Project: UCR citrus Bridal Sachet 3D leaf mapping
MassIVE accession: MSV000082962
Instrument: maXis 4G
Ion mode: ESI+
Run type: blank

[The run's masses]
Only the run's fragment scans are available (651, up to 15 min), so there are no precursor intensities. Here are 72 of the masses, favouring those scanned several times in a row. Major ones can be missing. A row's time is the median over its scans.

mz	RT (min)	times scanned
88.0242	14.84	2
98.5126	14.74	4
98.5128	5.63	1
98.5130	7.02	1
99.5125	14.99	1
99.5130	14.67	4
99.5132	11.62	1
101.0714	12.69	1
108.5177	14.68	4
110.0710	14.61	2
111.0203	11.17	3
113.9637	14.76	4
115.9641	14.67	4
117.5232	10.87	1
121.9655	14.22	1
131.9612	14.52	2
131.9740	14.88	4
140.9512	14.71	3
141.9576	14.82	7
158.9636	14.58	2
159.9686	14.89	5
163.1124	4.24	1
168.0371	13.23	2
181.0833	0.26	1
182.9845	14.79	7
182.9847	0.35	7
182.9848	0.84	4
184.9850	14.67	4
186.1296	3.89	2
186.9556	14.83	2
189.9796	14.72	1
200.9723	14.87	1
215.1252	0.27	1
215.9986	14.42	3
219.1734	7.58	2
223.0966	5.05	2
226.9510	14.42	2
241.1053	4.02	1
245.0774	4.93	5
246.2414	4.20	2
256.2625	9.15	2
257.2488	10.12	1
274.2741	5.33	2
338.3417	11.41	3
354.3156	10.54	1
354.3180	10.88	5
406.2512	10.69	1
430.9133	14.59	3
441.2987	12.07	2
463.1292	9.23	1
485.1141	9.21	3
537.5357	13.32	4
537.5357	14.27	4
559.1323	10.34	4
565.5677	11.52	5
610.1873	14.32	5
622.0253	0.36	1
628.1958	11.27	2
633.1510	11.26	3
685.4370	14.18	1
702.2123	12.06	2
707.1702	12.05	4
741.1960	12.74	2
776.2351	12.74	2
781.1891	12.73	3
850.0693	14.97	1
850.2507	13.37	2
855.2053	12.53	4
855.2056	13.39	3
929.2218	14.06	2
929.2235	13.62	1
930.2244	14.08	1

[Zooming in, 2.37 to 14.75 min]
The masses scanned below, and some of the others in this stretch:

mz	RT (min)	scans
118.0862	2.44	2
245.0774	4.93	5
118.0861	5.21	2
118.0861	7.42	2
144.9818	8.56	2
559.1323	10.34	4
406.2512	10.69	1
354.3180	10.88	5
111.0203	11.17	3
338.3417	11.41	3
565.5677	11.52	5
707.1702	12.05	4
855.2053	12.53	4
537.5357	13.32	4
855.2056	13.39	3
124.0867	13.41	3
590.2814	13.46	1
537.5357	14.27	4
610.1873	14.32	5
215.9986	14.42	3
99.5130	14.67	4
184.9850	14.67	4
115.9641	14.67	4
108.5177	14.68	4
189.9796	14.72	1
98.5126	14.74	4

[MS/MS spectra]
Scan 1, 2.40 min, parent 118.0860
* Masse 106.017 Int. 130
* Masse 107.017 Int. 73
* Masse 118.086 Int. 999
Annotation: The ion is C5H12NO2+. A better scan would help confirm this.

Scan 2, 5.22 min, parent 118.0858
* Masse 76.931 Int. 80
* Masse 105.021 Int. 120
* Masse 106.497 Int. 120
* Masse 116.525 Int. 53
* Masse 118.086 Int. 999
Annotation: Best ion formula, uncertain: C5H12NO2+. A better scan would help confirm this.

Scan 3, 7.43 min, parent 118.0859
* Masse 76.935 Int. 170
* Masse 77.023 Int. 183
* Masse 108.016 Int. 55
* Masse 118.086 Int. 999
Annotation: Best ion formula, uncertain: C5H12NO2+.

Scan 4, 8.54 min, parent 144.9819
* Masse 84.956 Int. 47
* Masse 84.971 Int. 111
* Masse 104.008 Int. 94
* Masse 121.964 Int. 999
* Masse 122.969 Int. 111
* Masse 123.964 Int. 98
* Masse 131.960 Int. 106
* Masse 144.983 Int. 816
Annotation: Reads as inorganic or metal-containing ion.

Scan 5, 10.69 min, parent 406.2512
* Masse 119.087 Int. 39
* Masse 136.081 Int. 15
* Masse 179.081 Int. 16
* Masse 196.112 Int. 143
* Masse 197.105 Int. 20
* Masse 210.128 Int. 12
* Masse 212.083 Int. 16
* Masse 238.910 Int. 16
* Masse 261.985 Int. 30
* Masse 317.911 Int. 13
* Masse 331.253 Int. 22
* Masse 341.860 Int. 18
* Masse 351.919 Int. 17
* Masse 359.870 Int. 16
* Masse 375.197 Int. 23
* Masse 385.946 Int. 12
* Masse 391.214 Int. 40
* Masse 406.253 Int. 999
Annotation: [M+H]+ of C30H31N, probably diAMS, CC(C)(c1ccccc1)c1ccc(Nc2ccc(C(C)(C)c3ccccc3)cc2)cc1.

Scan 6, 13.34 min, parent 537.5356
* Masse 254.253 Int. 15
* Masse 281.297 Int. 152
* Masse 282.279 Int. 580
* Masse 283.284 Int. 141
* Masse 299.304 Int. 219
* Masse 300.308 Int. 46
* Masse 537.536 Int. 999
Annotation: Tentatively N-[2-(hexadecanoylamino)ethyl]hexadecanamide, CCCCCCCCCCCCCCCC(=O)NCCNC(=O)CCCCCCCCCCCCCCC or a related isomer (C34H68N2O2, [M+H]+). Likely class: Fatty Acyls.
Assigned peaks: m/z 282.279 C18H36NO+; m/z 299.304 C18H39N2O+; m/z 537.536 precursor

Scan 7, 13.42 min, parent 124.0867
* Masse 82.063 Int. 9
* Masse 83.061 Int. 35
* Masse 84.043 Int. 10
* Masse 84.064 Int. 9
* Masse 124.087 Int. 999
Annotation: The ion is C6H10N3+.
Assigned peaks: m/z 83.061 C4H7N2+ (loss of C2H3N); m/z 124.087 precursor

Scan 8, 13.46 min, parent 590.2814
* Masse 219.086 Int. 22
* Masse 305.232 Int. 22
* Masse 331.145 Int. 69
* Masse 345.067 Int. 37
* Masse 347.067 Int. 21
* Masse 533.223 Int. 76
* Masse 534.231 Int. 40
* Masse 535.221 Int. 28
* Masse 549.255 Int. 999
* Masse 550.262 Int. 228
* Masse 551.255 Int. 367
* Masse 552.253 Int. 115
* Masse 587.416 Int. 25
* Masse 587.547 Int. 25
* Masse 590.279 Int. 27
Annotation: Tentative formulas, best first: C27H44NO13+, score 0.20.

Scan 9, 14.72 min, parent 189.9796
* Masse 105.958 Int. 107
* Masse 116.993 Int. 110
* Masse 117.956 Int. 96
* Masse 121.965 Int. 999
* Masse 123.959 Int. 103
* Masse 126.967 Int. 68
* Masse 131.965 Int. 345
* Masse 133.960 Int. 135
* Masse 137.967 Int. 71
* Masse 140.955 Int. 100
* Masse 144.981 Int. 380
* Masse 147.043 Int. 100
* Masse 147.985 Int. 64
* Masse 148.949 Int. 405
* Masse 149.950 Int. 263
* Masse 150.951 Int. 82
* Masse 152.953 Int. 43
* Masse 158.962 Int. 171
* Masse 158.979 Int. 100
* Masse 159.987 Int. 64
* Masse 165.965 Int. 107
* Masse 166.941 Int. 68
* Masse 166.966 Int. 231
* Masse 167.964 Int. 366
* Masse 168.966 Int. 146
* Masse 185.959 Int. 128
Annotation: Reads as inorganic or metal-containing ion.

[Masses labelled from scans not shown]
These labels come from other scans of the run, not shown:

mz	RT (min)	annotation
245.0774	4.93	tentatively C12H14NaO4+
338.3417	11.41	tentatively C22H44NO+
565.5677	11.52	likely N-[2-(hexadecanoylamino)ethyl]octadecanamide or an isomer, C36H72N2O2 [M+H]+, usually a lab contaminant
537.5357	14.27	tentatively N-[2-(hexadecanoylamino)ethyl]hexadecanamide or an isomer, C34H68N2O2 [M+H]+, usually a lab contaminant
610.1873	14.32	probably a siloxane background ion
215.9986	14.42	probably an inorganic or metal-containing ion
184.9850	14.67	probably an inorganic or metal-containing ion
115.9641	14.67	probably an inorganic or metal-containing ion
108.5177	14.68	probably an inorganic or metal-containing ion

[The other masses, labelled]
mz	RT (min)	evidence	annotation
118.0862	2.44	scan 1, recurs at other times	probably C5H12NO2+ (perhaps background, or a peak's tail)
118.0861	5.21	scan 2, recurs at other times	tentatively C5H12NO2+ (perhaps background, or a peak's tail)
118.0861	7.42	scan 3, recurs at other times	tentatively C5H12NO2+ (perhaps background, or a peak's tail)
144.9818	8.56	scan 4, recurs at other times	probably an inorganic or metal-containing ion (perhaps background, or a peak's tail)
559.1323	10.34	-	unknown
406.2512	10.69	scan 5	likely diAMS, C30H31N [M+H]+, usually a lab contaminant
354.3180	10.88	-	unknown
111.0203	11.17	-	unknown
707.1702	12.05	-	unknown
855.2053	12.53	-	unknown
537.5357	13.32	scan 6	tentatively N-[2-(hexadecanoylamino)ethyl]hexadecanamide or an isomer, C34H68N2O2 [M+H]+, usually a lab contaminant
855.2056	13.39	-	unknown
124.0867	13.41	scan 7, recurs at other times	C6H10N3+ (perhaps background, or a peak's tail)
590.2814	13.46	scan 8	unknown
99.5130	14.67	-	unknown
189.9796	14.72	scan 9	probably an inorganic or metal-containing ion
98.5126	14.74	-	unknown